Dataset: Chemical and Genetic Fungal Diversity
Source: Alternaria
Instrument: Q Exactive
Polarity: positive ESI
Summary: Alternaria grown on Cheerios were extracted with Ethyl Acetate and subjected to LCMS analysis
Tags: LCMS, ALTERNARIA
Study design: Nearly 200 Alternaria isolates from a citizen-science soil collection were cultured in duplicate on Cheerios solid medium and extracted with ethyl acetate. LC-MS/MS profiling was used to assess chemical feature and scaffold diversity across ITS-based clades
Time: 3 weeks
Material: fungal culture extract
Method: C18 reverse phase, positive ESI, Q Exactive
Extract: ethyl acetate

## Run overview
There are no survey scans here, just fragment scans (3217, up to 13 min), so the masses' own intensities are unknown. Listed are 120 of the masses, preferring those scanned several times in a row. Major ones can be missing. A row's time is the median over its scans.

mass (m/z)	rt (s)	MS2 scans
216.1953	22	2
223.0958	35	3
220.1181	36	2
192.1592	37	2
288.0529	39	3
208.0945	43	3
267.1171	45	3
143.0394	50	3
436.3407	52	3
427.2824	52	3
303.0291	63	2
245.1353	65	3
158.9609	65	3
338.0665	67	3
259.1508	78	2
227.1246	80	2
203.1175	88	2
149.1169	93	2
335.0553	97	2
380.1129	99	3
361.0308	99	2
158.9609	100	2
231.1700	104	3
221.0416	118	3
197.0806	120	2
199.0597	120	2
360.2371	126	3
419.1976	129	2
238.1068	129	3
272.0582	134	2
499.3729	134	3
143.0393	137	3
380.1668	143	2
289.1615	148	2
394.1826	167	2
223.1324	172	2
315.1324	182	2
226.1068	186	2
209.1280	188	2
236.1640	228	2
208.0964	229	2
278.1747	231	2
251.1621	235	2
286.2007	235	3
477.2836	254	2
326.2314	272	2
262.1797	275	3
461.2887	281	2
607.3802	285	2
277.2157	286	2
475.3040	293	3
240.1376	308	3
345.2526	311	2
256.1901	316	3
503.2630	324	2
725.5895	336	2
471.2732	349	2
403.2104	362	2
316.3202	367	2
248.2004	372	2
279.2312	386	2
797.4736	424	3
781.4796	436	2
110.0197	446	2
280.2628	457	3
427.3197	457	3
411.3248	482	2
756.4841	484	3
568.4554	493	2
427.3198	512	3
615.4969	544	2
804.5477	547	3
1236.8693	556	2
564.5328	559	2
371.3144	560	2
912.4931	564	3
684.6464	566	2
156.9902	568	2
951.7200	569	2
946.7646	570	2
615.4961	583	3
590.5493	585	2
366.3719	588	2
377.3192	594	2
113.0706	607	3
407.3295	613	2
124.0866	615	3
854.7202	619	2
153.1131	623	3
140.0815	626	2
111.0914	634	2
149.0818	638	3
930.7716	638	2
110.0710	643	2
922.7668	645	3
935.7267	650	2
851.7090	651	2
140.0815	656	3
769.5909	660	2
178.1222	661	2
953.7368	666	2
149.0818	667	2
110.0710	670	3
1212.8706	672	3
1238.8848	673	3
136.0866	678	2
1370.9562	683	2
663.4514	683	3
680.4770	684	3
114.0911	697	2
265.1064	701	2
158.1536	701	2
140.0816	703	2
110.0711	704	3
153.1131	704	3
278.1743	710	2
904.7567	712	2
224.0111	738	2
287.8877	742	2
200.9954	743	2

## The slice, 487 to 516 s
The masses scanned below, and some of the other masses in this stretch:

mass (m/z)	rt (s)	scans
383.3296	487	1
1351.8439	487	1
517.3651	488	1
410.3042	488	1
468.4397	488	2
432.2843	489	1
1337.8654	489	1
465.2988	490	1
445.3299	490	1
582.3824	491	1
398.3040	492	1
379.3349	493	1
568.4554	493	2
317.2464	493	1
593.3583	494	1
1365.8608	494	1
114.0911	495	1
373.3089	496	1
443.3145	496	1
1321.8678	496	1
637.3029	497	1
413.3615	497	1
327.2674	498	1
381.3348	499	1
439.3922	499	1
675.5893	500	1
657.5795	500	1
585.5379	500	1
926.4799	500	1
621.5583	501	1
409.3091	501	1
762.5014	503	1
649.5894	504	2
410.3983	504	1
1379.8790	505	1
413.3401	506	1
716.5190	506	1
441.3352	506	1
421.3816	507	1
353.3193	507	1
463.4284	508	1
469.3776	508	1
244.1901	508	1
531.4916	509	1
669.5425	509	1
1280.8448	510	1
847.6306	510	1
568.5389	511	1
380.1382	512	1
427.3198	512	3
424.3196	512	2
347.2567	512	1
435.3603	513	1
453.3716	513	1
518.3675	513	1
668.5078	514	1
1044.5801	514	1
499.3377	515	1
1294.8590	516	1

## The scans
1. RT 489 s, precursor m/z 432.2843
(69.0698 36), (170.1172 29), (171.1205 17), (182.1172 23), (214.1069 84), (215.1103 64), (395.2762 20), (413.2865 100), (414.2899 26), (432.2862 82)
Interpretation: Tentative composition C27H39NNaO2+. Another ion of the same compound would help confirm this. Much of the strong signal is not assigned to this ion.

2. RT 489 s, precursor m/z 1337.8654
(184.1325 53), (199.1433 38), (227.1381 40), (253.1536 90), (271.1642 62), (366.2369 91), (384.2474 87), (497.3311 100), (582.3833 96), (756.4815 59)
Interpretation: Unknown.

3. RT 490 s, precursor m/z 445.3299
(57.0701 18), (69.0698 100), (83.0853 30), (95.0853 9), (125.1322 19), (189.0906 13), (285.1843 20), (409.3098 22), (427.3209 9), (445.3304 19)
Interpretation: Likely formula C28H44O4 ([M+H]+, ion C28H45O4+). (p = 0.92).
Chance of each structure for C28H44O4 [M+H]+: 0.32 3beta,5alpha,9alpha-trihydroxyergosta-7,22-dien-6-one, CC(C)C(C)C=CC(C)C1CCC2C3=CC(=O)C4(O)CC(O)CCC4(C)C3(O)CCC21C; 0.07 CC(C)C(C)C=CC(C)C1CCC2C1(C)CCC1C23OOC2(C=C3O)CC(O)CCC12C; 0.04 5,9-Epidioxy-3-hydroxyergost-7-en-6-one, CC(C)C(C)CCC(C)C1CCC2C3=CC(=O)C45CC(O)CCC4(C)C3(CCC21C)OO5; 0.03 CC(C)C(C)C=CC(C)C1CCC2C1(C)CCC1C23OOC2(CC(O)CCC12C)C1OC13; 0.54 not listed

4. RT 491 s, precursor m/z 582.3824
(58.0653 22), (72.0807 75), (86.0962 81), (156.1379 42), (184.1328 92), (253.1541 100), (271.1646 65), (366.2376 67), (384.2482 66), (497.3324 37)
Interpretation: Small ions: 156.1379 C9H18NO+, 86.0962 C5H12N+, 72.0807 C4H10N+, 58.0653 C3H8N+.

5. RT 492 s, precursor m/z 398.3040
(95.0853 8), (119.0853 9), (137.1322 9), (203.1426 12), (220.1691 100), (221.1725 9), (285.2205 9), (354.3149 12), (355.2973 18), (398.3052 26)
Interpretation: Tentative composition C26H40NO2+. (p = 0.71)

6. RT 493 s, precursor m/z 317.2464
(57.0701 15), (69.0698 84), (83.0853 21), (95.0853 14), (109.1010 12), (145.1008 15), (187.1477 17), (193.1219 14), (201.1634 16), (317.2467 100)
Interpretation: Likely formula C21H32O2 ([M+H]+, ion C21H33O2+). (p = 0.81)

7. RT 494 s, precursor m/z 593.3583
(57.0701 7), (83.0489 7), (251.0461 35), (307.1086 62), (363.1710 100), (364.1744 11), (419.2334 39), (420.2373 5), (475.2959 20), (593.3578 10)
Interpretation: Small ions: 83.0489 C5H7O+, 57.0701 C4H9+.

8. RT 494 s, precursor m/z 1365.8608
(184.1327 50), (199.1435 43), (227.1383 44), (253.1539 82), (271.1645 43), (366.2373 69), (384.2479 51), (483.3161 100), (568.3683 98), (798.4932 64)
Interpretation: Unknown.

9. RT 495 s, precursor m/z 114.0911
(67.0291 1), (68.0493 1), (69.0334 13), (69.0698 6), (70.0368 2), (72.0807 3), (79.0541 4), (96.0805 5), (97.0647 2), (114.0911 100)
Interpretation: Ion formula C6H12NO+; adduct and structure open. (p = 1.00)

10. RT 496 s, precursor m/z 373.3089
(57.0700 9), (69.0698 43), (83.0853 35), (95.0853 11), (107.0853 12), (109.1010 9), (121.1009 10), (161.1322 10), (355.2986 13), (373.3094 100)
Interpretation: Ion formula C25H41O2+; adduct and structure open. (p = 0.97)

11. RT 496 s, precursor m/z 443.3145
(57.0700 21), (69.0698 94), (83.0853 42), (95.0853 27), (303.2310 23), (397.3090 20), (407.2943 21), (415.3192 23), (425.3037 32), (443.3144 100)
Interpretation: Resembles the [M+H]+ spectrum of Ergosterol peroxide (CC(C)C(C)C=CC(C)C1CCC2C1(C)CCC1C23C=CC2(CC(O)CCC12C)OO3, m/z 429.3363); the precursor differs by +O -H2. Ion C28H43O4+, neutral C28H42O4. The scaffold is a hypothesis.

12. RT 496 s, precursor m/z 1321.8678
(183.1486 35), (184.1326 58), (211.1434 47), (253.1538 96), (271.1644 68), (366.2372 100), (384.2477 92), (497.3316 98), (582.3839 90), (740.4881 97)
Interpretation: Tentative composition C65H117N12O16+. (p = 0.86)

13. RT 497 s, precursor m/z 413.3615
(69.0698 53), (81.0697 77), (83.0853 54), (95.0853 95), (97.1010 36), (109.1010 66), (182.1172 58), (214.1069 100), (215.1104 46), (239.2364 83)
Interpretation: Likely formula C25H48O4 ([M+H]+, ion C25H49O4+). (p = 0.98) Class: Fatty Acyls.

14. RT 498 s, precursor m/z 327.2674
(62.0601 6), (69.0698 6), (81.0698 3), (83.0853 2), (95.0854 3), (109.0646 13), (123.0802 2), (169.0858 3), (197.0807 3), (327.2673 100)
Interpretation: Small ions: 109.0646 C7H9O+, 95.0854 C7H11+, 81.0698 C6H9+, 69.0698 C5H9+, 62.0601 C2H8NO+.

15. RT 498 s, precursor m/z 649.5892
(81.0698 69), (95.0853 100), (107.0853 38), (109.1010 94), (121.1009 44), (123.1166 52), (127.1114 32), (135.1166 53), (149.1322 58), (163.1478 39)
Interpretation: Tentatively the lipid CE 18:2 (C45H76O2, [M+H]+). (p = 0.65)

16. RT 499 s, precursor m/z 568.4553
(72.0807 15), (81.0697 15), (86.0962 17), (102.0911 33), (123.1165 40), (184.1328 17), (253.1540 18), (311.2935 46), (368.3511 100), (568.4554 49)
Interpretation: Likely formula C33H61NO6 ([M+H]+, ion C33H62NO6+). (p = 0.91).
Chance of each structure for C33H61NO6 [M+H]+: 0.22 CCCCCCCCCCCCCCCCCC(=O)OCCN1C(C)(C)CC(OC(=O)CCC(=O)O)CC1(C)C (in silico); 0.78 not listed

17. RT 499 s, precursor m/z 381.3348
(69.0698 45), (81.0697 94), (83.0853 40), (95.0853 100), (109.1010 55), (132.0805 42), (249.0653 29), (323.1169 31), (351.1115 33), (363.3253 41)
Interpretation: Ion formula C24H45O3+; adduct and structure open. (p = 0.99)

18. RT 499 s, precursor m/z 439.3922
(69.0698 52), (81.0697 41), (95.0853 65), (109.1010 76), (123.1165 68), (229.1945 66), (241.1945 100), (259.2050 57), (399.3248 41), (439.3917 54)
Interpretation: Ion formula C31H51O+; adduct and structure open. (p = 1.00)

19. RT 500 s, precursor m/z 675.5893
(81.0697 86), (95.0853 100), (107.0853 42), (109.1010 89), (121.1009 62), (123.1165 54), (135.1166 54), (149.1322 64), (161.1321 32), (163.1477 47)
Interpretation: Level 3: related to DG 36:2, with +C4H6 (+54.0470 Da). Ion C43H79O5+, neutral C43H78O5. The scaffold is a hypothesis.

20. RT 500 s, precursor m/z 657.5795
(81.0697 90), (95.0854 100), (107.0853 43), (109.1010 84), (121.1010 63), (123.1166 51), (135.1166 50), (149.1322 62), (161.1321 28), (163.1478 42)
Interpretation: Small ions: 149.1322 C11H17+, 123.1166 C9H15+, 109.1010 C8H13+, 95.0854 C7H11+, 81.0697 C6H9+. Candidate ion formulas, none certain: C43H77O4+, score 0.86. If right, neutral C43H76O4, [M+H]+.

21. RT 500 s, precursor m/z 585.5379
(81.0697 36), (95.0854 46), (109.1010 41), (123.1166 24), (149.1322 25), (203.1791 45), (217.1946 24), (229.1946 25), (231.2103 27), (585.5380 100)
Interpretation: Small ions: 149.1322 C11H17+, 123.1166 C9H15+, 109.1010 C8H13+, 95.0854 C7H11+, 81.0697 C6H9+. Candidate ion formulas, none certain: C43H69+, score 0.79.

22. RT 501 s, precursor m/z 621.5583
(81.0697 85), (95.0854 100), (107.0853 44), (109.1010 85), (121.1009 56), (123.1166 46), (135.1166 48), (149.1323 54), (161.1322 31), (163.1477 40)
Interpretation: Small ions: 149.1323 C11H17+, 135.1166 C10H15+, 109.1010 C8H13+, 95.0854 C7H11+, 81.0697 C6H9+. Candidate ion formulas, none certain: C43H73O2+, score 0.88.

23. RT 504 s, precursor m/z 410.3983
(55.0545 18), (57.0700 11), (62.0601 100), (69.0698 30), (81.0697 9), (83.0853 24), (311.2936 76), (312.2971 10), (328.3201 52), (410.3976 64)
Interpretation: [M+H]+ of NAE 24:1, C26H51NO2 (rule-based lipid annotation).

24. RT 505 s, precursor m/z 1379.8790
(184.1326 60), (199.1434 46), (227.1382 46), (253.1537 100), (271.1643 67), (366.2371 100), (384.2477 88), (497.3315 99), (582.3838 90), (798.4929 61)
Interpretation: No confident match or formula.

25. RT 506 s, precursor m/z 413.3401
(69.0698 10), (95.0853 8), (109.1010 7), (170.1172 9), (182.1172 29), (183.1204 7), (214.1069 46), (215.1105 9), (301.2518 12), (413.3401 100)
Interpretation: Likely formula C28H44O2 ([M+H]+, ion C28H45O2+).

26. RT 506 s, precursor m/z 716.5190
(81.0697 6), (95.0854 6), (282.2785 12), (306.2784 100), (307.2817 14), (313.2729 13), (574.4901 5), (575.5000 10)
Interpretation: [M+H]+ of PE 34:2, C39H74NO8P. (p = 0.93)

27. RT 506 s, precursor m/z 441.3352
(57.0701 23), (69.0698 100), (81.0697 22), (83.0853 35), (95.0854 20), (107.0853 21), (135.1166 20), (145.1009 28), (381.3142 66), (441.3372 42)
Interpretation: Ion formula C29H45O3+; adduct and structure open. (p = 0.99)

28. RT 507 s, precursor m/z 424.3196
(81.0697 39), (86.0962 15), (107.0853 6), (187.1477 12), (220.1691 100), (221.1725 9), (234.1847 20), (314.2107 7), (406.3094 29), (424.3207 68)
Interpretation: Ion formula C28H42NO2+; adduct and structure open. (p = 0.93)

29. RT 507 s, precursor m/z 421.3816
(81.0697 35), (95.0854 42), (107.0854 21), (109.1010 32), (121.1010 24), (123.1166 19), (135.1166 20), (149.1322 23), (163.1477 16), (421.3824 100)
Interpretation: Ion formula C31H49+; adduct and structure open. (p = 0.91)

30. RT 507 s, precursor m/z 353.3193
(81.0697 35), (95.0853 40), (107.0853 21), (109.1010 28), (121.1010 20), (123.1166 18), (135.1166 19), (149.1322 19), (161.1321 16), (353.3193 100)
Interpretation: Tentative composition C26H41+. (p = 0.78)

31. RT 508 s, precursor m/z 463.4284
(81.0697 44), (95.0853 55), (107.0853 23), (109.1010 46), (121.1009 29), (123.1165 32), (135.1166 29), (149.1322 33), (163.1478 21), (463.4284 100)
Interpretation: Small ions: 149.1322 C11H17+, 123.1165 C9H15+, 109.1010 C8H13+, 95.0853 C7H11+, 81.0697 C6H9+. Candidate ion formulas, none certain: C34H55+, score 0.88.

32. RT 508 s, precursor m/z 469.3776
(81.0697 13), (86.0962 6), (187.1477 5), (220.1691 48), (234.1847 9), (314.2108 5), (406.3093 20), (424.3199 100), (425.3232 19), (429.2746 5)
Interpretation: Mass differences fit C2H7N to 424.3199. Likely formula C30H48N2O2 ([M+H]+, ion C30H49N2O2+). (p = 0.76)

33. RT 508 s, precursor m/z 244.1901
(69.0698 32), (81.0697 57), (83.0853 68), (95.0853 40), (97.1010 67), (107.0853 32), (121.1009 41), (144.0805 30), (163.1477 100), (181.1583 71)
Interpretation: Level 3: related to the [M+H]+ ion of Brassylic acid, O=C(O)CCCCCCCCCCCC(=O)O, with +HN -O (-0.9840 Da). Likely C13H25NO3, observed as [M+H]+. Reads as O replaced by NH (such as acid to amide). The scaffold is a hypothesis.

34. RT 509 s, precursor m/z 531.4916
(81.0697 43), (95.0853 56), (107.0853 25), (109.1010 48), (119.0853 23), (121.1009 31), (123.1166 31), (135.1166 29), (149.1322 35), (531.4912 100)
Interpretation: Small ions: 149.1322 C11H17+, 123.1166 C9H15+, 109.1010 C8H13+, 95.0853 C7H11+, 81.0697 C6H9+. Candidate ion formulas, none certain: C39H63+, score 0.81.

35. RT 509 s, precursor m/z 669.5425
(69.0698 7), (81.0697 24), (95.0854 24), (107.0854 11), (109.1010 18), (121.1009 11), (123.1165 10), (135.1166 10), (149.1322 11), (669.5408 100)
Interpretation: Small ions: 149.1322 C11H17+, 109.1010 C8H13+, 107.0854 C8H11+, 95.0854 C7H11+, 81.0697 C6H9+.

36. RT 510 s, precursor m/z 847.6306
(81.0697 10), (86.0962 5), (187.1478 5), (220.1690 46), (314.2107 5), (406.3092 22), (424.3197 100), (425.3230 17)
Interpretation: Possibly a dimer of the ion at 424.3197. Small ions: 86.0962 C5H12N+, 81.0697 C6H9+.

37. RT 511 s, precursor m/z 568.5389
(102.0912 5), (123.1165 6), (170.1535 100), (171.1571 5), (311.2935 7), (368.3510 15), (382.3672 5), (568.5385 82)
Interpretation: C34H70N3O3+ fits the precursor's mass; [M+H]+ of C34H69N3O3. Structure not assigned.

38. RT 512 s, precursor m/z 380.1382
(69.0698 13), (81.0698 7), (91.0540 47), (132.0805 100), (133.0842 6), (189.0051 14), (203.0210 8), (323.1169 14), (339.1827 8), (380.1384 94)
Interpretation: Tentatively Benzomalvin B, CN1C(=O)c2ccccc2-n2c(nc3ccccc3c2=O)C1=Cc1ccccc1 (C24H17N3O2, [M+H]+). (p = 0.67). Class: Pyrimidodiazepines.
Chance of each structure for C24H17N3O2 [M+H]+: 0.67 Benzomalvin B, CN1C(=O)c2ccccc2-n2c(nc3ccccc3c2=O)C1=Cc1ccccc1; 0.33 not listed

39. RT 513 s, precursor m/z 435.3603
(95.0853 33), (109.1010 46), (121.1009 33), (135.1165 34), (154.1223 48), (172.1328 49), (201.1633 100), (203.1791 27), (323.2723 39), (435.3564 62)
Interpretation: Small ions: 172.1328 C9H18NO2+, 154.1223 C9H16NO+, 135.1165 C10H15+, 109.1010 C8H13+, 95.0853 C7H11+.

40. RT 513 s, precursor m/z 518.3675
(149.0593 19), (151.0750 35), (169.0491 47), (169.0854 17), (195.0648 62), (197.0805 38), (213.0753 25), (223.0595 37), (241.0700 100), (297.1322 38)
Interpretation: Likely formula C27H48O8 ([M+NH4]+, ion C27H52NO8+). (p = 0.95)

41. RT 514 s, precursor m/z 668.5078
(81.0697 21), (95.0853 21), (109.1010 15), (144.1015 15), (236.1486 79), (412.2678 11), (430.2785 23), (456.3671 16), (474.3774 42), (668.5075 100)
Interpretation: Tentative composition C38H70NO8+. (p = 0.85)

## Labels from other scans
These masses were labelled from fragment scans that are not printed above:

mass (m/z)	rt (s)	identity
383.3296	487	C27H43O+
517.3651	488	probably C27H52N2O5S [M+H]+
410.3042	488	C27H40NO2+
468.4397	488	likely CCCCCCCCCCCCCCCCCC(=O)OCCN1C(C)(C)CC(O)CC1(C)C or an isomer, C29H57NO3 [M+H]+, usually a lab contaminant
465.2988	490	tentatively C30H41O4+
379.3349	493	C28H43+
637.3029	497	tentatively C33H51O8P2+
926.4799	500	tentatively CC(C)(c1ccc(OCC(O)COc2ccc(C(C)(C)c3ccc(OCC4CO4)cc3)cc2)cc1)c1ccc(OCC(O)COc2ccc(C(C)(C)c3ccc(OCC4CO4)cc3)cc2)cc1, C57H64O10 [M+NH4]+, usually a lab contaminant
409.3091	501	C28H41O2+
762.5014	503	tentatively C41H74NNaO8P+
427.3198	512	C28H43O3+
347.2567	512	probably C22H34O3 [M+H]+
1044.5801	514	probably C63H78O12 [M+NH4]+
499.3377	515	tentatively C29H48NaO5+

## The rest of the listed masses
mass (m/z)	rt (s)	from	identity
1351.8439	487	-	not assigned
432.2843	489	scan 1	tentatively C27H39NNaO2+ (the spectrum may be mixed)
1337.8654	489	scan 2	not assigned
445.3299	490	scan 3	probably C28H44O4 [M+H]+
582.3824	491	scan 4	not assigned
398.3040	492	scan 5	tentatively C26H40NO2+
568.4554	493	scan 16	probably C33H61NO6 [M+H]+
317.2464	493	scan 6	probably C21H32O2 [M+H]+
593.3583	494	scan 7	not assigned
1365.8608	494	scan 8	not assigned
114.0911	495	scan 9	C6H12NO+
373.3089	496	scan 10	C25H41O2+
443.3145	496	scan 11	probably C28H42O4 [M+H]+
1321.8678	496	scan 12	tentatively C65H117N12O16+
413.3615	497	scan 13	probably C25H48O4 [M+H]+
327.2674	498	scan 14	not assigned
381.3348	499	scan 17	C24H45O3+
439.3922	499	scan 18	C31H51O+
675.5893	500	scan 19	C43H79O5+
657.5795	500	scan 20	not assigned
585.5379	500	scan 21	not assigned
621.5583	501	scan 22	not assigned
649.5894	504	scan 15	tentatively CE 18:2, C45H76O2 [M+H]+
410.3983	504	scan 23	NAE 24:1, C26H51NO2 [M+H]+
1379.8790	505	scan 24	not assigned
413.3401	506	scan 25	probably C28H44O2 [M+H]+
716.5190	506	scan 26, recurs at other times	PE 34:2, C39H74NO8P [M+H]+ (perhaps background, or a peak's tail)
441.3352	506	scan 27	C29H45O3+
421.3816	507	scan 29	C31H49+
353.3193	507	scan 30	tentatively C26H41+
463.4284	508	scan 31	not assigned
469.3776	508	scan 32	probably C30H48N2O2 [M+H]+
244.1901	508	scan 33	probably C13H25NO3 [M+H]+
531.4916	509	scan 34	not assigned
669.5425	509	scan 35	not assigned
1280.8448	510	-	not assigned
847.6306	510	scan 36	not assigned
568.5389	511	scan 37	probably C34H69N3O3 [M+H]+
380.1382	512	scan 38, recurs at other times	tentatively Benzomalvin B, C24H17N3O2 [M+H]+ (perhaps background, or a peak's tail)
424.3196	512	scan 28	C28H42NO2+
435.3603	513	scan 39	not assigned
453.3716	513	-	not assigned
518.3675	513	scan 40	probably C27H48O8 [M+NH4]+
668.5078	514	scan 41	tentatively C38H70NO8+
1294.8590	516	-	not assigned